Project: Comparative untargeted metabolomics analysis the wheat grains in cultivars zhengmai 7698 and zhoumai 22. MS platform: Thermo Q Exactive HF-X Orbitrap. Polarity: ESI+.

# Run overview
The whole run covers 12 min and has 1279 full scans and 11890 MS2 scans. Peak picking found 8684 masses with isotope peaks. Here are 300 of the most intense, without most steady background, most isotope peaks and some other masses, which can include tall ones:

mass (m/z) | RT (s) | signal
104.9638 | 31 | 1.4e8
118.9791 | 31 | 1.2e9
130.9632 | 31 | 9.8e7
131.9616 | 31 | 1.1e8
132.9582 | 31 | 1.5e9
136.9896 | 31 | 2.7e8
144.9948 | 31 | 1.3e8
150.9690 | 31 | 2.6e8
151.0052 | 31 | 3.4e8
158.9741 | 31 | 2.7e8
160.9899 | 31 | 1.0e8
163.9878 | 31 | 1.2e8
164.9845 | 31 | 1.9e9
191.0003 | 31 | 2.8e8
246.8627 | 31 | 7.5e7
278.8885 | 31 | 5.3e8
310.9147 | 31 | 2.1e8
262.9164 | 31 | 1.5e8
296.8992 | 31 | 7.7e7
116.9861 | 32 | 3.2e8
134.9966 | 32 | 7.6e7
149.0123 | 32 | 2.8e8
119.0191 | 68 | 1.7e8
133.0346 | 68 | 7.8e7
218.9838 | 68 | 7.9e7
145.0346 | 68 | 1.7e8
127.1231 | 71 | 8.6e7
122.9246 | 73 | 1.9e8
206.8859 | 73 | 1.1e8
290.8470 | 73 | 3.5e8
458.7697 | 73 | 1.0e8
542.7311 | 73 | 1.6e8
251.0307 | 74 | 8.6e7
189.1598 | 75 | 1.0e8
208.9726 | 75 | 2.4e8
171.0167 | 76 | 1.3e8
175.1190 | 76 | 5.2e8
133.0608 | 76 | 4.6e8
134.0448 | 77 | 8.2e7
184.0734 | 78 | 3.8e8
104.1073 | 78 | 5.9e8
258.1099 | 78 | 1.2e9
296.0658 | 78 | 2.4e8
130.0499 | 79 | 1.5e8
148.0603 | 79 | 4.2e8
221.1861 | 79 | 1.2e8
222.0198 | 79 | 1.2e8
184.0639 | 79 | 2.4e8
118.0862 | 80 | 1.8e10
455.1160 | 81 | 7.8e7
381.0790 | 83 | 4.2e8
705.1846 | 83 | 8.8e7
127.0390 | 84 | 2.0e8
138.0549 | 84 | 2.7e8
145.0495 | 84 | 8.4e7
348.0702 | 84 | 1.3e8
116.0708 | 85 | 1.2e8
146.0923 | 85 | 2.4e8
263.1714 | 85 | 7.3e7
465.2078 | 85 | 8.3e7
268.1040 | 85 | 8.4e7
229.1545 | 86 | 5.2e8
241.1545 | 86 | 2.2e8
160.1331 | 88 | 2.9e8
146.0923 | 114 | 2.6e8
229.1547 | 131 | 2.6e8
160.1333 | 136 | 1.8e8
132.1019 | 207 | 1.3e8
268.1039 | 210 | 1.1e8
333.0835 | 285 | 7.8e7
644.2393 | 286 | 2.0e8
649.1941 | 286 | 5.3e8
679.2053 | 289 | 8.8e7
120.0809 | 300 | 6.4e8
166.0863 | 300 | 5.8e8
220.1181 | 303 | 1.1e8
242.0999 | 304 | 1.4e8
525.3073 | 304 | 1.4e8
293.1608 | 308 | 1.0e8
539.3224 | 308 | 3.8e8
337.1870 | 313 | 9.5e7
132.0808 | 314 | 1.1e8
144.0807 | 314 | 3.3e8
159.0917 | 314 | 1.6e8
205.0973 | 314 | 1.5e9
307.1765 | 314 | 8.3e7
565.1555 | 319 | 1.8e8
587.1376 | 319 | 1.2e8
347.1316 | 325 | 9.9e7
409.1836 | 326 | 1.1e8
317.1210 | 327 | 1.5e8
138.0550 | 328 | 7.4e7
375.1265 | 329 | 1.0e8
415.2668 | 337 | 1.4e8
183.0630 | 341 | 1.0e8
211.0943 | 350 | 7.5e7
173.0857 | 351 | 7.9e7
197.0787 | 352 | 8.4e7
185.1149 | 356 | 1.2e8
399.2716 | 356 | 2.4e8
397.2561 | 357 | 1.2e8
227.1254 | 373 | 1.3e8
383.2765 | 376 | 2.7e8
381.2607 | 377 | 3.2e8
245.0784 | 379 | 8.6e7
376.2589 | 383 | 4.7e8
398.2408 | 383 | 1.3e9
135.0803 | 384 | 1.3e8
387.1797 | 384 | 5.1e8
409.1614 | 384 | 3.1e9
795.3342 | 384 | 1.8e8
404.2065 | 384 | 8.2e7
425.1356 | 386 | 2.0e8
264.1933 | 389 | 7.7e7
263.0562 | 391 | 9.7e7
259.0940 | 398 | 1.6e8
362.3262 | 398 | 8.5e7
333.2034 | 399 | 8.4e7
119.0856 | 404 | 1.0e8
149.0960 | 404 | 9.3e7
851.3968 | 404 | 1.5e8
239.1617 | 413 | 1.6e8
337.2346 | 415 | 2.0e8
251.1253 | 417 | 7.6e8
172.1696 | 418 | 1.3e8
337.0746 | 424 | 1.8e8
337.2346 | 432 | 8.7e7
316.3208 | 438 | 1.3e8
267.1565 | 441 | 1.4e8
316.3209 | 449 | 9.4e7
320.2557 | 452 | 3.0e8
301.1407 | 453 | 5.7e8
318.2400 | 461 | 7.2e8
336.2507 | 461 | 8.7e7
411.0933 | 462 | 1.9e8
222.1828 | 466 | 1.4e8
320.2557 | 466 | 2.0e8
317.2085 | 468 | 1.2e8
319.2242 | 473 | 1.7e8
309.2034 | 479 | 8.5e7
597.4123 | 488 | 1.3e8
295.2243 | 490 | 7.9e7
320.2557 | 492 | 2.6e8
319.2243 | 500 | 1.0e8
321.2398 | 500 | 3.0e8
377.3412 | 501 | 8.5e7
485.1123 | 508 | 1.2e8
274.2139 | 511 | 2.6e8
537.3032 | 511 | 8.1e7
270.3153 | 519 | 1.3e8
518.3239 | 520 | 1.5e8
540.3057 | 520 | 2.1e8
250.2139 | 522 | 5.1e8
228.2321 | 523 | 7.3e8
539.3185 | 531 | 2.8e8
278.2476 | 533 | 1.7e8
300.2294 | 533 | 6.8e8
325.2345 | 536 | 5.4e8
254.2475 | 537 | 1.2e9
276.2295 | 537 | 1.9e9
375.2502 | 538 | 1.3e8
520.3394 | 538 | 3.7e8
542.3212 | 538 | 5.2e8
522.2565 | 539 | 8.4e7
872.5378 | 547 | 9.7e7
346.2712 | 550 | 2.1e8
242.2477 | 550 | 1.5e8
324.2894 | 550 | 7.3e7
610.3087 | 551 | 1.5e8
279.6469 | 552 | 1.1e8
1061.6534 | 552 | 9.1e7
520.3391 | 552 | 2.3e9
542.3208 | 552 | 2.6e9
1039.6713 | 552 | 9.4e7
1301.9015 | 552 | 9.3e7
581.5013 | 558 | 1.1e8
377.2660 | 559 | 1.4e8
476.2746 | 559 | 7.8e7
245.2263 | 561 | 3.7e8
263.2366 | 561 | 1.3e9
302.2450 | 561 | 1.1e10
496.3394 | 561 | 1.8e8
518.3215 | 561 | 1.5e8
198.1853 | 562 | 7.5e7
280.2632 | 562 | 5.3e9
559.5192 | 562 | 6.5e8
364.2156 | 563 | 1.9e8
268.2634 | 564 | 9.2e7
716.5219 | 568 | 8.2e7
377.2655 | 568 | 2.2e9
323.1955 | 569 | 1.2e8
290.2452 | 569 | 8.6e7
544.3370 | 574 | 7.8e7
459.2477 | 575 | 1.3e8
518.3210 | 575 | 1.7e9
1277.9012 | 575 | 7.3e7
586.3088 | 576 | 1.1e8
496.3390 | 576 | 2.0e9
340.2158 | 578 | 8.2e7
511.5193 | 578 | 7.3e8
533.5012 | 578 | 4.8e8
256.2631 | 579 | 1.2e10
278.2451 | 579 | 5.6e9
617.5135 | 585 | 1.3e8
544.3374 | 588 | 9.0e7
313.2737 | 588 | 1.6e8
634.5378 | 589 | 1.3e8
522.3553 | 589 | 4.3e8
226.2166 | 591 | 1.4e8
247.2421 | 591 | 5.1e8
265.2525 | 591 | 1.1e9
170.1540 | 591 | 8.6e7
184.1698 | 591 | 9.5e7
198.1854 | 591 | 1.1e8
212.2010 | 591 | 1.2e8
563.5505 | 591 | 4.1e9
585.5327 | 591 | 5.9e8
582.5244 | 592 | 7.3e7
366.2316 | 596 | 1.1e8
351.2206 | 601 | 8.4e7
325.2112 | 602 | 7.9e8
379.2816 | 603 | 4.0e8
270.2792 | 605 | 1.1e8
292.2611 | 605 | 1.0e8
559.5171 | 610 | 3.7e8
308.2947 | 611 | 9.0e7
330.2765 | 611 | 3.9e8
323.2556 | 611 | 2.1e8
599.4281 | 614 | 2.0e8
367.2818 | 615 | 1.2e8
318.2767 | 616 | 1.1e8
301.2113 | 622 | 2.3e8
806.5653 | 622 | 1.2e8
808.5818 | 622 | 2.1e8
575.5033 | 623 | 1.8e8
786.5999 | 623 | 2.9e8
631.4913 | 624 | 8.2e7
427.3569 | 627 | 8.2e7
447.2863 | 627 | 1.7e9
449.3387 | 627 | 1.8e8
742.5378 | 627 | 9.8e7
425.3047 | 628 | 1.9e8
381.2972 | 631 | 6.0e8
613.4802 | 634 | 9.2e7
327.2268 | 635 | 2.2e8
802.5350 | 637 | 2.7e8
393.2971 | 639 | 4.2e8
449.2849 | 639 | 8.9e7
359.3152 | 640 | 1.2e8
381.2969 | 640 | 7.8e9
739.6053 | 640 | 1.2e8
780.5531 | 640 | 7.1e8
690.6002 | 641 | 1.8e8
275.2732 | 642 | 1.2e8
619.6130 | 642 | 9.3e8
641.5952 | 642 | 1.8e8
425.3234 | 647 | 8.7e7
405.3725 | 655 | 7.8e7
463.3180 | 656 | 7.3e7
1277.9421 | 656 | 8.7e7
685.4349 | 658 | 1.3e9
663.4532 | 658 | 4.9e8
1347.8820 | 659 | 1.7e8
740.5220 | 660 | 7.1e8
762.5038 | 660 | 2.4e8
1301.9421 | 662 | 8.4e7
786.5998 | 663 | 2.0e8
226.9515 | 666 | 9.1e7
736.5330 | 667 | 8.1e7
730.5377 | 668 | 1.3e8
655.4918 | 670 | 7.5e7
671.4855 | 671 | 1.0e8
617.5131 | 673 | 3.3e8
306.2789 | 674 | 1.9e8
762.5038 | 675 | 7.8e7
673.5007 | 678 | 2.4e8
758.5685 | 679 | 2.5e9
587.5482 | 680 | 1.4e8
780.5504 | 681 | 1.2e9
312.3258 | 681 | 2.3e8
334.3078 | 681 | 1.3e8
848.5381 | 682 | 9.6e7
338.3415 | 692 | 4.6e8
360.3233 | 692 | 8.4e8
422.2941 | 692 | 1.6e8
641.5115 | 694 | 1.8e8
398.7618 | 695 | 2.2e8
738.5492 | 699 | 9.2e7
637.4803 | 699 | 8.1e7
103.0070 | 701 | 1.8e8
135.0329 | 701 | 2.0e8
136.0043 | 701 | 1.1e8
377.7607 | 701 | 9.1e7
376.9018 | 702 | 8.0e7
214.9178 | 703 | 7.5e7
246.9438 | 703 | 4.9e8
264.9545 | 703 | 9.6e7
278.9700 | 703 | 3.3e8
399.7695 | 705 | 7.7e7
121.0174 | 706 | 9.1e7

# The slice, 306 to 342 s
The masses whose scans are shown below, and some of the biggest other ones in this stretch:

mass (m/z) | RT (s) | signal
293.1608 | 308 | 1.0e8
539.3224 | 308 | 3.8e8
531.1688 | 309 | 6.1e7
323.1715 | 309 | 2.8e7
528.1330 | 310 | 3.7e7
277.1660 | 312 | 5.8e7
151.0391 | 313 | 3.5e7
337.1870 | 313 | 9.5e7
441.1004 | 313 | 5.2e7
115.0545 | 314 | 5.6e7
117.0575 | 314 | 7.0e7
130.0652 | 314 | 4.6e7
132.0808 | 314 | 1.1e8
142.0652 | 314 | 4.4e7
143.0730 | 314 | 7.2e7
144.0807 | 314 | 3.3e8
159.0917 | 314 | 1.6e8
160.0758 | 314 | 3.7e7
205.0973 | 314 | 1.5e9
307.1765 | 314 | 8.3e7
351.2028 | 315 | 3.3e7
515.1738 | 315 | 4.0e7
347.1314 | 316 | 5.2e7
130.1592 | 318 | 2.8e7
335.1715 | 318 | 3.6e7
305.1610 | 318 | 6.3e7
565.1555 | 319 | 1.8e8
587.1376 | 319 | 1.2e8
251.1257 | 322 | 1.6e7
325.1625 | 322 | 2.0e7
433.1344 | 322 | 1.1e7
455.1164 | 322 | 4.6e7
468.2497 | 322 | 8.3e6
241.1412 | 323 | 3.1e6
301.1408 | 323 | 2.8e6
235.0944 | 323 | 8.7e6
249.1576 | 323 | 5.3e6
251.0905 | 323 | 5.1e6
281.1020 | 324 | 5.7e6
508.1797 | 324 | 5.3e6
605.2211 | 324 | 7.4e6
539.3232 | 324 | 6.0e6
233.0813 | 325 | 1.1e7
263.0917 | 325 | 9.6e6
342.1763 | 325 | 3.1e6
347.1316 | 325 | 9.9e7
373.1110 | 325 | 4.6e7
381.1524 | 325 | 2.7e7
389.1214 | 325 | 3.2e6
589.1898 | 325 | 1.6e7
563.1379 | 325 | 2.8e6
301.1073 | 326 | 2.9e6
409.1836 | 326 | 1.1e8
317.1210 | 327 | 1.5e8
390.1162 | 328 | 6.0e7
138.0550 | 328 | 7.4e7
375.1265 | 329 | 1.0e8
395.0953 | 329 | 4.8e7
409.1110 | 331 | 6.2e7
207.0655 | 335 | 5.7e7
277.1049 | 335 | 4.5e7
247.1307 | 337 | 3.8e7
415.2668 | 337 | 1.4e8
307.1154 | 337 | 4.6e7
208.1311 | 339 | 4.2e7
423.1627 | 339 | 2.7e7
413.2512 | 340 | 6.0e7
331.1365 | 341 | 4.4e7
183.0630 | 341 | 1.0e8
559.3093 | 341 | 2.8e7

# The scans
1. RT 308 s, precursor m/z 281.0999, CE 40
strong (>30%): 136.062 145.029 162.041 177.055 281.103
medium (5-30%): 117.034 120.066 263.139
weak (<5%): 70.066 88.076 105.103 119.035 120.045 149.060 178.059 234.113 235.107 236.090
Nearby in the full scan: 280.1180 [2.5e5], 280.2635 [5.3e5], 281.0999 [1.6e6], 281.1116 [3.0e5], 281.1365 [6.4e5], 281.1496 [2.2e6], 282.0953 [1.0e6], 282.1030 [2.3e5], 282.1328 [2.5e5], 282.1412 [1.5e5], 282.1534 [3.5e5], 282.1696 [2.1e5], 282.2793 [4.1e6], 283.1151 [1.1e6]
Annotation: Tentatively 3-hydroxy-2-(7H-purin-6-ylcarbamoylamino)butanoic acid, CC(O)C(NC(=O)Nc1ncnc2nc[nH]c12)C(=O)O (C10H12N6O4, [M+H]+). A better scan would help confirm this. The spectrum may be mixed.
Peaks: m/z 70.066 C4H8N+; m/z 120.066 C4H10NO3+; m/z 136.062 C5H6N5+; m/z 162.041 C6H4N5O+; m/z 177.055 C8H7N3O2+•; m/z 281.103 C10H13N6O4+ precursor
Possible structures for C10H12N6O4 [M+H]+ (probability): 3-hydroxy-2-(7H-purin-6-ylcarbamoylamino)butanoic acid, CC(O)C(NC(=O)Nc1ncnc2nc[nH]c12)C(=O)O, p=60%; something else, p=40%

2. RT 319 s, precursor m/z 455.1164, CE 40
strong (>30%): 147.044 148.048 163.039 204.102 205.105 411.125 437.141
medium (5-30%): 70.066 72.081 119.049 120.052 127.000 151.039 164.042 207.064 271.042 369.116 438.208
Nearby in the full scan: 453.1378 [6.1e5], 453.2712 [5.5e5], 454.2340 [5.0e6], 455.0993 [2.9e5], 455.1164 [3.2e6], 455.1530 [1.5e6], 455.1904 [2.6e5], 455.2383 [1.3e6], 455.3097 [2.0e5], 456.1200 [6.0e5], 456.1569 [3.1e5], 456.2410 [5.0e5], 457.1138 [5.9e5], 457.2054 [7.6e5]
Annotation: C18H24NaO12+; most likely C18H24O12 as [M+Na]+. No structure assigned. The spectrum may be mixed.

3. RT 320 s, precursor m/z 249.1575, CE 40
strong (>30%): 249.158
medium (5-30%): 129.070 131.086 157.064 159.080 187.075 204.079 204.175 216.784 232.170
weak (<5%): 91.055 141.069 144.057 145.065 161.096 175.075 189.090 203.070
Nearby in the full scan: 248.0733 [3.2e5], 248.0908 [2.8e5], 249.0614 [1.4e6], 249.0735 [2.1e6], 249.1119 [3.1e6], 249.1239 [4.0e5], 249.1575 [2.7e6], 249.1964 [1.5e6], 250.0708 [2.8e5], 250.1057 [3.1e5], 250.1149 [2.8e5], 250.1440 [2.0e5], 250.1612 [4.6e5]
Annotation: Not annotated. The spectrum may be mixed.

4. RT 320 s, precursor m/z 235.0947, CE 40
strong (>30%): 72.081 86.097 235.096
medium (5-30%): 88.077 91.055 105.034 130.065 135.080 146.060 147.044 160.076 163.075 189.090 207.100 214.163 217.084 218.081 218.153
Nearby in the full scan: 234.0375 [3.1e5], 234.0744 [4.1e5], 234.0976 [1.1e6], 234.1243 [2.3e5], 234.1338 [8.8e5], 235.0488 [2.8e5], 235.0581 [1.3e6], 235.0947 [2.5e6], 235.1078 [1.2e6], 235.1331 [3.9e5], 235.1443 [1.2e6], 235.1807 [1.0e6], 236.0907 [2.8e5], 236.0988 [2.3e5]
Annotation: Small ions: 130.065 C9H8N+, 91.055 C7H7+, 88.077 C4H10NO+, 86.097 C5H12N+, 72.081 C4H10N+. Commonly read as 86.097 (leucine or isoleucine immonium), though other structures fit. The spectrum may be mixed.

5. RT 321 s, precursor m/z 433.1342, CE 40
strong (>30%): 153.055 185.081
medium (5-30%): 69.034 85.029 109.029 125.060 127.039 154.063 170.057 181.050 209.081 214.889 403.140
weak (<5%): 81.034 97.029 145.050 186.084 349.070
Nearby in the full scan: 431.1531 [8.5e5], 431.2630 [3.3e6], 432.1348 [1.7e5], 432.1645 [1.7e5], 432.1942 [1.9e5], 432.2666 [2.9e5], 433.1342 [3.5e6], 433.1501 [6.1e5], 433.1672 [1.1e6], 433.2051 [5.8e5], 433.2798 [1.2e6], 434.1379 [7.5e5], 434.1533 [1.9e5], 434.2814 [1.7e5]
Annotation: Elutes with scan 2, and the two masses fit one molecule, C18H24O12, as [M+Na]+ there and [M+H]+ here. The ion is then C18H25O12+.
Peaks: m/z 69.034 C4H5O+; m/z 81.034 C5H5O+; m/z 85.029 C4H5O2+; m/z 97.029 C5H5O2+; m/z 109.029 C6H5O2+; m/z 125.060 C7H9O2+; m/z 127.039 C6H7O3+; m/z 145.050 C6H9O4+; m/z 153.055 C8H9O3+; m/z 154.063 C8H10O3+•; m/z 181.050 C9H9O4+; m/z 185.081 C9H13O4+; m/z 209.081 C11H13O4+

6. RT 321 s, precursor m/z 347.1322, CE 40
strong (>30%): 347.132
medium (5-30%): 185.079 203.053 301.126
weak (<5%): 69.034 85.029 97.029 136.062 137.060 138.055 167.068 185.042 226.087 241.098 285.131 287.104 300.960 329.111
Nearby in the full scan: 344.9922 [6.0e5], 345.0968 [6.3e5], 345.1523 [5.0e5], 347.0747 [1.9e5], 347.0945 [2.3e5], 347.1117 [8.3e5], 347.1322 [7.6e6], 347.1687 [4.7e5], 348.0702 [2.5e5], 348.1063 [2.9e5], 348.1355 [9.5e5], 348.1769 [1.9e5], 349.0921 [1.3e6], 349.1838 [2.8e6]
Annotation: C13H24NaO9+; most likely C13H24O9 as [M+Na]+. No structure assigned.
Peaks: m/z 69.034 C4H5O+; m/z 85.029 C4H5O2+; m/z 97.029 C5H5O2+; m/z 137.060 C8H9O2+; m/z 167.068 C7H12NaO3+; m/z 185.042 C6H10NaO5+; m/z 185.079 C7H14NaO4+; m/z 203.053 C6H12NaO6+; m/z 285.131 C12H22NaO6+; m/z 301.126 C12H22NaO7+; m/z 347.132 C13H24NaO9+ precursor

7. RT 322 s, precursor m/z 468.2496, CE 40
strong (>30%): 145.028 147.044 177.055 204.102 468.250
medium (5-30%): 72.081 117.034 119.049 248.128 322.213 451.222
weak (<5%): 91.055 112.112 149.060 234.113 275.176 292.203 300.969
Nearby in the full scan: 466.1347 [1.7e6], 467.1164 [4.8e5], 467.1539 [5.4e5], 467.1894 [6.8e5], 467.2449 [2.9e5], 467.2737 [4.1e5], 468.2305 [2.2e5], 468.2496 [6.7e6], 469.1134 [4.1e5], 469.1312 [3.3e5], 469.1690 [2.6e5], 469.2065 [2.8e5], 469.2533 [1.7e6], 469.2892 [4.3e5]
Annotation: The ion is C26H34N3O5+.
Peaks: m/z 72.081 C4H10N+; m/z 112.112 C7H14N+; m/z 117.034 C8H5O+; m/z 119.049 C8H7O+; m/z 145.028 C9H5O2+; m/z 147.044 C9H7O2+; m/z 149.060 C9H9O2+; m/z 177.055 C10H9O3+; m/z 204.102 C12H14NO2+; m/z 234.113 C13H16NO3+; m/z 248.128 C14H18NO3+; m/z 275.176 C16H23N2O2+; m/z 292.203 C16H26N3O2+; m/z 322.213 C17H28N3O3+; m/z 451.222 C26H31N2O5+; m/z 468.250 C26H34N3O5+ precursor

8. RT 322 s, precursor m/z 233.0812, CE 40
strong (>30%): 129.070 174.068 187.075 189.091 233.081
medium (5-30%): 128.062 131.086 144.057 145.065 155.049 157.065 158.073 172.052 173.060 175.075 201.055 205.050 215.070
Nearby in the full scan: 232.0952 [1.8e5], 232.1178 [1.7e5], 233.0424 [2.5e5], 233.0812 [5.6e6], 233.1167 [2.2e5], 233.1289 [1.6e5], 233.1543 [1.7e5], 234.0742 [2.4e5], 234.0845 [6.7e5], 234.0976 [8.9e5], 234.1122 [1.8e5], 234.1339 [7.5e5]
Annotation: The ion is C13H13O4+.
Peaks: m/z 128.062 C10H8+•; m/z 129.070 C10H9+; m/z 131.086 C10H11+; m/z 144.057 C10H8O+•; m/z 145.065 C10H9O+; m/z 155.049 C11H7O+; m/z 157.065 C11H9O+; m/z 158.073 C11H10O+•; m/z 172.052 C11H8O2+•; m/z 173.060 C11H9O2+; m/z 174.068 C11H10O2+•; m/z 175.075 C11H11O2+; m/z 187.075 C12H11O2+; m/z 189.091 C12H13O2+; m/z 201.055 C12H9O3+; m/z 205.050 C11H9O4+; m/z 215.070 C13H11O3+; m/z 233.081 C13H13O4+ precursor

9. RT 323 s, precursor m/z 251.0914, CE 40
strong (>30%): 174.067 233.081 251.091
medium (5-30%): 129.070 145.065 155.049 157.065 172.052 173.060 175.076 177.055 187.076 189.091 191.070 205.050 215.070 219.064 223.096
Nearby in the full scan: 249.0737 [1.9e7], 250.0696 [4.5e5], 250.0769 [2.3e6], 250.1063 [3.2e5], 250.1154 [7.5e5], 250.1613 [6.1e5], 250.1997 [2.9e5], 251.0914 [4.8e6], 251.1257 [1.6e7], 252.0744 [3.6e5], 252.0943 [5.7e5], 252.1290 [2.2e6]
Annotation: C13H15O5+; most likely C13H14O5 as [M+H]+. No structure assigned.
Peaks: m/z 129.070 C10H9+; m/z 145.065 C10H9O+; m/z 155.049 C11H7O+; m/z 157.065 C11H9O+; m/z 173.060 C11H9O2+; m/z 174.067 C11H10O2+•; m/z 175.076 C11H11O2+; m/z 177.055 C10H9O3+; m/z 187.076 C12H11O2+; m/z 189.091 C12H13O2+; m/z 191.070 C11H11O3+; m/z 205.050 C11H9O4+; m/z 215.070 C13H11O3+; m/z 223.096 C12H15O4+; m/z 233.081 C13H13O4+; m/z 251.091 C13H15O5+ precursor
Possible structures for C13H14O5 [M+H]+ (probability): Citrinin, CC1=C2C(=COC(C)C2C)C(=O)C(C(=O)O)=C1O, p=35%; something else, p=65%

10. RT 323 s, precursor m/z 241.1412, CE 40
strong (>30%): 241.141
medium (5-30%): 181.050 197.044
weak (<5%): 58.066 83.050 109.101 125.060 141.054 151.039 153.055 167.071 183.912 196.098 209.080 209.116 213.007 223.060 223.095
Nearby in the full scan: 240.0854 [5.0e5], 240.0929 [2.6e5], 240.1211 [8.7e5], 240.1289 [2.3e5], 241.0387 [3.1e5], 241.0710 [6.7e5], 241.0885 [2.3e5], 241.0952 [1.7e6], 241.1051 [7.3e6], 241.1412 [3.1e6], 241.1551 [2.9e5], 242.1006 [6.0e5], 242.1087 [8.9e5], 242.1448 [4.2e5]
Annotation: Small ions: 167.071 C9H11O3+, 58.066 C3H8N+. The spectrum may be mixed.

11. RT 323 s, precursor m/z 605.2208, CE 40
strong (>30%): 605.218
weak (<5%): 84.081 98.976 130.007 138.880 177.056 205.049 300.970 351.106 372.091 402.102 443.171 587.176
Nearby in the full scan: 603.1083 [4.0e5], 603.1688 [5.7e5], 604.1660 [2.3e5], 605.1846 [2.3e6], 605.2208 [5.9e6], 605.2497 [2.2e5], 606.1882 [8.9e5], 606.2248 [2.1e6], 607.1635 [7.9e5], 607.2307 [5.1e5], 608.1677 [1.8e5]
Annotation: Losses from the precursor: C6H10O5 to 443.171. Small ions: 84.081 C5H10N+. Commonly read as 84.081 (lysine or pipecolate immonium), though other structures fit.

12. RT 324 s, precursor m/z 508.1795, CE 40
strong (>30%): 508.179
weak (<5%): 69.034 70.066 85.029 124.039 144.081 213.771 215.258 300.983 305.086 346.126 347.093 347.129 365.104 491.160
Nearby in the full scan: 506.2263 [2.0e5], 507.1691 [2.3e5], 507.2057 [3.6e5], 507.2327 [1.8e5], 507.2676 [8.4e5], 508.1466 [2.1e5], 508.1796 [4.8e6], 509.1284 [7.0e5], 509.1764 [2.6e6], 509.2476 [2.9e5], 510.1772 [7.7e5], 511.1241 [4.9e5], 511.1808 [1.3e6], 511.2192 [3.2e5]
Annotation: C22H31NNaO11+; most likely C22H31NO11 as [M+Na]+. No structure assigned. Likely class: Indoles and derivatives.
Peaks: m/z 69.034 C4H5O+; m/z 70.066 C4H8N+; m/z 85.029 C4H5O2+; m/z 124.039 C6H6NO2+; m/z 144.081 C10H10N+; m/z 305.086 C10H18NaO9+; m/z 346.126 C16H21NNaO6+; m/z 365.104 C21H17O6+; m/z 508.179 C22H31NNaO11+ precursor
Possible structures for C22H31NO11 [M+Na]+ (probability): OCC1OC(OCC2OC(OCCc3c[nH]c4ccccc34)C(O)C(O)C2O)C(O)C(O)C1O (in silico), p=15%; OCC1OC(OC2C(CO)OC(OCCc3c[nH]c4ccccc34)C(O)C2O)C(O)C(O)C1O (in silico), p=3%; something else, p=82%

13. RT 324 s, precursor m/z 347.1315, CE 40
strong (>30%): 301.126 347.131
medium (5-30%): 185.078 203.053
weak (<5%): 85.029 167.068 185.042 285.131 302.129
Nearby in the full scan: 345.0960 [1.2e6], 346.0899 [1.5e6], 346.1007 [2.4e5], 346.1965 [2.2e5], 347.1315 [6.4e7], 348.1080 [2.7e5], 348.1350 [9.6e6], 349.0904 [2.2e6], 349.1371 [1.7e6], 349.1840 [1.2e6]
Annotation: C13H24NaO9+; most likely C13H24O9 as [M+Na]+. No structure assigned.
Peaks: m/z 185.042 C6H10NaO5+; m/z 185.078 C7H14NaO4+; m/z 203.053 C6H12NaO6+; m/z 285.131 C12H22NaO6+; m/z 301.126 C12H22NaO7+; m/z 347.131 C13H24NaO9+ precursor
Possible structures for C13H24O9 [M+Na]+ (probability): O=C(O)C(O)CCCCCOC1OC(CO)C(O)C(O)C1O (in silico), p=11%; something else, p=89%

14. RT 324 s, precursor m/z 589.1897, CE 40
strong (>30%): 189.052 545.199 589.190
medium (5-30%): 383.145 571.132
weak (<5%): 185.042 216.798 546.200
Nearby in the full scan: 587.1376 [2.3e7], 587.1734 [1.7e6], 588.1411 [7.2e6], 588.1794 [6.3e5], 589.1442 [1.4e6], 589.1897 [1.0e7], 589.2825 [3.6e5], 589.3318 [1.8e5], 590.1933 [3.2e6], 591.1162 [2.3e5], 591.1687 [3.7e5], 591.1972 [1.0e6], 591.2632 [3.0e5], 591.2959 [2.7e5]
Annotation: C27H34NaO13+; most likely C27H34O13 as [M+Na]+. No structure assigned.
Peaks: m/z 189.052 C9H10NaO3+; m/z 545.199 C26H34NaO11+; m/z 589.190 C27H34NaO13+ precursor

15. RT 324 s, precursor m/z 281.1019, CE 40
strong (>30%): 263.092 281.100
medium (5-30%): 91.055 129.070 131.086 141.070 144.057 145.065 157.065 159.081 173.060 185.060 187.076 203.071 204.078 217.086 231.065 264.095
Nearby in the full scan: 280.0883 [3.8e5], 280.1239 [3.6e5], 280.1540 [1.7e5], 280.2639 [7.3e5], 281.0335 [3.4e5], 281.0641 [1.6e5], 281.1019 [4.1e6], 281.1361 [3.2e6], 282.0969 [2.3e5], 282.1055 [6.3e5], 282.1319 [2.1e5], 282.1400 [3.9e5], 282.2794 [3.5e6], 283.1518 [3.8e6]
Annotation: C14H17O6+; most likely C14H16O6 as [M+H]+. No structure assigned.
Peaks: m/z 91.055 C7H7+; m/z 129.070 C10H9+; m/z 131.086 C10H11+; m/z 141.070 C11H9+; m/z 144.057 C10H8O+•; m/z 145.065 C10H9O+; m/z 157.065 C11H9O+; m/z 159.081 C11H11O+; m/z 173.060 C11H9O2+; m/z 185.060 C12H9O2+; m/z 187.076 C12H11O2+; m/z 203.071 C12H11O3+; m/z 204.078 C12H12O3+•; m/z 217.086 C13H13O3+; m/z 231.065 C13H11O4+; m/z 263.092 C14H15O5+; m/z 281.100 C14H17O6+ precursor

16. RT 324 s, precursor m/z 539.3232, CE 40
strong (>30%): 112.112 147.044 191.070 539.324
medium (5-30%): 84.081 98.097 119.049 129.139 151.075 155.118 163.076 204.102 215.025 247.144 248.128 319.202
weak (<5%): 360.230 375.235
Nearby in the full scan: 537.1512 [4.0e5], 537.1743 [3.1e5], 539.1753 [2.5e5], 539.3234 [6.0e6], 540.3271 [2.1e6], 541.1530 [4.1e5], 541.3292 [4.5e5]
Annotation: C30H43N4O5+; most likely C30H42N4O5 as [M+H]+. No structure assigned.
Peaks: m/z 84.081 C5H10N+; m/z 98.097 C6H12N+; m/z 112.112 C7H14N+; m/z 119.049 C8H7O+; m/z 129.139 C7H17N2+; m/z 147.044 C9H7O2+; m/z 151.075 C9H11O2+; m/z 155.118 C8H15N2O+; m/z 163.076 C10H11O2+; m/z 191.070 C11H11O3+; m/z 204.102 C12H14NO2+; m/z 247.144 C14H19N2O2+; m/z 248.128 C14H18NO3+; m/z 319.202 C18H27N2O3+; m/z 360.230 C20H30N3O3+; m/z 539.324 C30H43N4O5+ precursor
Possible structures for C30H42N4O5 [M+H]+ (probability): COc1ccc(C=CC(=O)N2CCCCNCCCNC(c3ccc(O)cc3)CC(=O)NCCC2)cc1OC (in silico), p=13%; something else, p=87%

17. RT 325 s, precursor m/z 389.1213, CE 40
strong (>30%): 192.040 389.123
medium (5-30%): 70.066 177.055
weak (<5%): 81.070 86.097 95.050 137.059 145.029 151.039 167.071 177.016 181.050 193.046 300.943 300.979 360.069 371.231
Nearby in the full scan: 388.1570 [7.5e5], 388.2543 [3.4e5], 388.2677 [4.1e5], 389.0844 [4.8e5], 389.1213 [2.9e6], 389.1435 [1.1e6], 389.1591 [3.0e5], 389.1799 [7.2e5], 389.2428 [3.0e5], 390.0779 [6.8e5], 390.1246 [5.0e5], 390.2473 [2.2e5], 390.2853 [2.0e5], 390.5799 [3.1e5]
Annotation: Small ions: 86.097 C5H12N+, 70.066 C4H8N+.

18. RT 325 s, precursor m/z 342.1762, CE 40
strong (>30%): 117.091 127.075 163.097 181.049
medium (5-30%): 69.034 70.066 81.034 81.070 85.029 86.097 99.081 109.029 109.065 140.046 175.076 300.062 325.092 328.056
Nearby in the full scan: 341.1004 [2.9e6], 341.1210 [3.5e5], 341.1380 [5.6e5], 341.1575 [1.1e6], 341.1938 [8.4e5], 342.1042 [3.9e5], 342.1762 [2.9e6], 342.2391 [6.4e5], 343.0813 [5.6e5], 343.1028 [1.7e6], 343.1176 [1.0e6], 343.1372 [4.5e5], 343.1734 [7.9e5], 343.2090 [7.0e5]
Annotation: Comes out with scan 6, and the two masses fit one molecule, C13H24O9, as [M+Na]+ there and [M+NH4]+ here. The ion is then C13H28NO9+.
Peaks: m/z 69.034 C4H5O+; m/z 81.034 C5H5O+; m/z 81.070 C6H9+; m/z 85.029 C4H5O2+; m/z 99.081 C6H11O+; m/z 109.029 C6H5O2+; m/z 109.065 C7H9O+; m/z 117.091 C6H13O2+; m/z 127.075 C7H11O2+; m/z 163.097 C7H15O4+; m/z 175.076 C11H11O2+; m/z 181.049 C9H9O4+

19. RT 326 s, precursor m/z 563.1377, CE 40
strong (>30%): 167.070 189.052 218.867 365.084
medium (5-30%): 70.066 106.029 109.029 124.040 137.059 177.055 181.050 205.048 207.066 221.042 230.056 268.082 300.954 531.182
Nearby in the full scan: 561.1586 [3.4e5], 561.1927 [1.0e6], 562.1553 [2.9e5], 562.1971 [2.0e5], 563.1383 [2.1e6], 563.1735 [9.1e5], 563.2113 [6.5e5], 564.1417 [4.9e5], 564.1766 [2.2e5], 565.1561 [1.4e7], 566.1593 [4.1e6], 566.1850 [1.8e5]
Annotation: Small ions: 124.040 C6H6NO2+, 109.029 C6H5O2+, 70.066 C4H8N+. Commonly read as 70.066 (proline immonium), though other structures fit.

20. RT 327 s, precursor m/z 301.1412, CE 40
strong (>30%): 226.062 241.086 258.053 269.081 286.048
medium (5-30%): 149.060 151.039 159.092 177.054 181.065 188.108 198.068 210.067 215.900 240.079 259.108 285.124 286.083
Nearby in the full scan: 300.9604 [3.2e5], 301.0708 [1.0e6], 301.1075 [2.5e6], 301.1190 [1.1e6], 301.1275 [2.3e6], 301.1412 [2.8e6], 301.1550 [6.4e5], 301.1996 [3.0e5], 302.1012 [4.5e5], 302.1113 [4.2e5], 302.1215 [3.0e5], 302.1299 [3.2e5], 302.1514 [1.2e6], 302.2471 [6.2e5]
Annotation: Small ions: 159.092 C10H11N2+. Commonly read as 159.092 (tryptophan immonium), though other structures fit. The spectrum may be mixed.

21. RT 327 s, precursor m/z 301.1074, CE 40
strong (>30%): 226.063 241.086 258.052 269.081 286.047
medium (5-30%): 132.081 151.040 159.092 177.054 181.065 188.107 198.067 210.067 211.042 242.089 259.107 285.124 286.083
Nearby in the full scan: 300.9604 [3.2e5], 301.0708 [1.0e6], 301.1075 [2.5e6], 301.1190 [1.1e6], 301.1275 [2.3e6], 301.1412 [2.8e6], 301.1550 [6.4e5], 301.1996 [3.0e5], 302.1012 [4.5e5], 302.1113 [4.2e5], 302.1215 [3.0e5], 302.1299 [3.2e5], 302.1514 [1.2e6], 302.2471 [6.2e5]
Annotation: Tentatively 3,4,6-trimethoxyphenanthrene-2,7-diol, COc1cc2c(ccc3cc(O)c(OC)c(OC)c32)cc1O or a related isomer (C17H16O5, [M+H]+). The spectrum may be mixed.
Peaks: m/z 151.040 C8H7O3+; m/z 177.054 C10H9O3+; m/z 181.065 C13H9O+; m/z 198.067 C13H10O2+•; m/z 210.067 C14H10O2+•; m/z 226.063 C14H10O3+•; m/z 241.086 C15H13O3+; m/z 258.052 C14H10O5+•; m/z 269.081 C16H13O4+; m/z 286.083 C16H14O5+•

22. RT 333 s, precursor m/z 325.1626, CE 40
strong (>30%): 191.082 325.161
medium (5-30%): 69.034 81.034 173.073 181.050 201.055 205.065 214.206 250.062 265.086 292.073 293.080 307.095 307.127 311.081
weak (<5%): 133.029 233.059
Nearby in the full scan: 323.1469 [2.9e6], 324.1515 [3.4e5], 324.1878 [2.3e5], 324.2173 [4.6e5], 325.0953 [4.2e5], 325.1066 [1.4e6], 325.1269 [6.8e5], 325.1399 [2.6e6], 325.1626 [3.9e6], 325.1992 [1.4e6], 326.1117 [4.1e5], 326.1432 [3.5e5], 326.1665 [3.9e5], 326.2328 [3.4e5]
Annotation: Ion formula probably C15H26NaO6+. A better scan would help confirm this. The spectrum may be mixed.

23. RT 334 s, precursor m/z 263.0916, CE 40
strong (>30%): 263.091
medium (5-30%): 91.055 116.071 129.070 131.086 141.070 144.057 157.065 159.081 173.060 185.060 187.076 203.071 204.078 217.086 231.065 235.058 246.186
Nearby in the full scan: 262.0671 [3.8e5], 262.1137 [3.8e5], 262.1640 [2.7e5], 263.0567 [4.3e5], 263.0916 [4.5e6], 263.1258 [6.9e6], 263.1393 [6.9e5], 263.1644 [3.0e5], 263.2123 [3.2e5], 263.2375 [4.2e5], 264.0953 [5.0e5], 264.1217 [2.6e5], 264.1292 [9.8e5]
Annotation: This mass peaks at the same time as that of scan 1, and together they fit one molecule, C10H12N6O4, as [M+H]+ there and [M+H-H2O]+ here. Going by this scan only: Losses from the precursor: CH4O to 231.065, CH2O2 to 217.086, C2H4O2 to 203.071. Small ions: 141.070 C11H9+, 131.086 C10H11+, 129.070 C10H9+, 116.071 C5H10NO2+, 91.055 C7H7+. Commonly read as 91.055 (benzyl or tropylium), though other structures fit. The spectrum may be mixed.

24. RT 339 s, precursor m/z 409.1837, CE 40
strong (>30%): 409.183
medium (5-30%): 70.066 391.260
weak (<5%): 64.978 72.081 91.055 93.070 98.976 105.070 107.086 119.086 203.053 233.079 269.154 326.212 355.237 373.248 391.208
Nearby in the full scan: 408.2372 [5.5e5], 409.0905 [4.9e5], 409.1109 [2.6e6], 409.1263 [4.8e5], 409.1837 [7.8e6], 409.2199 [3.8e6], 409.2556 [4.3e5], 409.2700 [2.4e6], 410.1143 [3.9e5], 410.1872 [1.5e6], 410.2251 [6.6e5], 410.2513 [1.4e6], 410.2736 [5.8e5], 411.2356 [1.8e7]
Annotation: Small ions: 119.086 C9H11+, 107.086 C8H11+, 105.070 C8H9+, 93.070 C7H9+, 91.055 C7H7+, 72.081 C4H10N+, 70.066 C4H8N+. Commonly read as 91.055 (benzyl or tropylium), 70.066 (proline immonium), though other structures fit. The spectrum may be mixed.

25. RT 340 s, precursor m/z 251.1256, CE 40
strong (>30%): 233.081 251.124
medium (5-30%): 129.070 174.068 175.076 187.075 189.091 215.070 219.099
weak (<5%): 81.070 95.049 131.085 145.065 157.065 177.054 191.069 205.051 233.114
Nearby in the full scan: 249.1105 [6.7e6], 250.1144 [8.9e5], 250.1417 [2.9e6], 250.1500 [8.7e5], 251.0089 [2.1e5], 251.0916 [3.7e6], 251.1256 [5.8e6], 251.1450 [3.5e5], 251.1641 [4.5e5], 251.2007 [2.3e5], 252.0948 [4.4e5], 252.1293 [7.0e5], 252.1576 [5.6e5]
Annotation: Losses from the precursor: CH4O to 219.099. Small ions: 81.070 C6H9+.

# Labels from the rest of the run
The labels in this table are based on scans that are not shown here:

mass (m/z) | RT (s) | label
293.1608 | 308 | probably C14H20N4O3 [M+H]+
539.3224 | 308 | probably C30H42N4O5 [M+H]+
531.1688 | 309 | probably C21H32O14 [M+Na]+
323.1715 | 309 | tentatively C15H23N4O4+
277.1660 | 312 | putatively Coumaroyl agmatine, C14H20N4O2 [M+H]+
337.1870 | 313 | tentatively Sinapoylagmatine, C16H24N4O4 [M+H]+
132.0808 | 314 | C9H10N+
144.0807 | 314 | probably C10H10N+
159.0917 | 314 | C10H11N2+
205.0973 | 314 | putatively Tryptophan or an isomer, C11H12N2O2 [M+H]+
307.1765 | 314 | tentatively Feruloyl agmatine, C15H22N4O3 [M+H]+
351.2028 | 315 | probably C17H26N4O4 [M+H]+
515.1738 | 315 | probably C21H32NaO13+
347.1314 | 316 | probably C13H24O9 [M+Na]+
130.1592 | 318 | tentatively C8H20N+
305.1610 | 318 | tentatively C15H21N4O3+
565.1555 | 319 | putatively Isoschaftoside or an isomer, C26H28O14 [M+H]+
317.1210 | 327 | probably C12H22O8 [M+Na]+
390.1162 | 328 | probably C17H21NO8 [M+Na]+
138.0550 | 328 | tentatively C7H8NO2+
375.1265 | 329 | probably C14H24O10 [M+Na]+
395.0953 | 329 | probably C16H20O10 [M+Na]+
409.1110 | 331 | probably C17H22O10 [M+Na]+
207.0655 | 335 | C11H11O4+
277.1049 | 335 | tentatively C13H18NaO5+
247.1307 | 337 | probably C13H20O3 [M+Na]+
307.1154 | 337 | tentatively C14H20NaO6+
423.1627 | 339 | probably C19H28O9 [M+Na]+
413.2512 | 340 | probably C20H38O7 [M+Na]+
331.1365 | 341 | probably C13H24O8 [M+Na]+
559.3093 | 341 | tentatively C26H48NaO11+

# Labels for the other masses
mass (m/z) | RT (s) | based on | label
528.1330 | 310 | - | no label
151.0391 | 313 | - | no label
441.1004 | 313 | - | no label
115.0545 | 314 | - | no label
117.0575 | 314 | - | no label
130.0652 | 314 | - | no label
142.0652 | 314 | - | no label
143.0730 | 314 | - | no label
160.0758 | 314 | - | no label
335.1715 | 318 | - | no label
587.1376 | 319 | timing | probably [M+Na]+ of the molecule that gives 565.1555 (putatively Isoschaftoside or an isomer)
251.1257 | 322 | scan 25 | no label
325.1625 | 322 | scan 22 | tentatively C15H26NaO6+ (the spectrum may be mixed)
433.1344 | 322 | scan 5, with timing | probably [M+H]+ of the molecule that gives 455.1164 (C18H24O12)
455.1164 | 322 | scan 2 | probably C18H24O12 [M+Na]+ (the spectrum may be mixed)
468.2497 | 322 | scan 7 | C26H34N3O5+
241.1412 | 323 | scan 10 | no label
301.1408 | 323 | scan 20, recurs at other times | no label (perhaps background, or a peak's tail)
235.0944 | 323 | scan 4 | no label
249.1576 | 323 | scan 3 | no label
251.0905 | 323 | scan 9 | probably C13H14O5 [M+H]+
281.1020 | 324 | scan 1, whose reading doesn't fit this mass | no label
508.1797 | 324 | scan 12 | probably C22H31NO11 [M+Na]+
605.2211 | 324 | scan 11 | no label
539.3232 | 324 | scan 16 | probably C30H42N4O5 [M+H]+
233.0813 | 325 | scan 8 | C13H13O4+
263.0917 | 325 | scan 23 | no label
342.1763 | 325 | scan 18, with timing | probably [M+NH4]+ of the molecule that gives 347.1316 (C13H24O9)
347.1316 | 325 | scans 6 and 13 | probably C13H24O9 [M+Na]+
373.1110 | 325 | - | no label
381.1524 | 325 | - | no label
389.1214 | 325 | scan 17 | no label
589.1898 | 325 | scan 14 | probably C27H34O13 [M+Na]+
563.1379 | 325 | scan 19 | no label
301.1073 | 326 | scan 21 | tentatively 3,4,6-trimethoxyphenanthrene-2,7-diol or an isomer, C17H16O5 [M+H]+ (the spectrum may be mixed)
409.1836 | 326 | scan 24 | no label
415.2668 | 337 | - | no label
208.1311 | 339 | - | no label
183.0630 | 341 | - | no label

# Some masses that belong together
- At 319 s, 2 masses probably come from one molecule, putatively Isoschaftoside or an isomer (C26H28O14): 565.1555 [M+H]+ and 587.1376 [M+Na]+.
- At 322 s, 2 masses probably come from one molecule, C18H24O12: 455.1164 [M+Na]+ and 433.1344 [M+H]+.
- At 325 s, 2 masses probably come from one molecule, C13H24O9: 347.1316 [M+Na]+ and 342.1763 [M+NH4]+.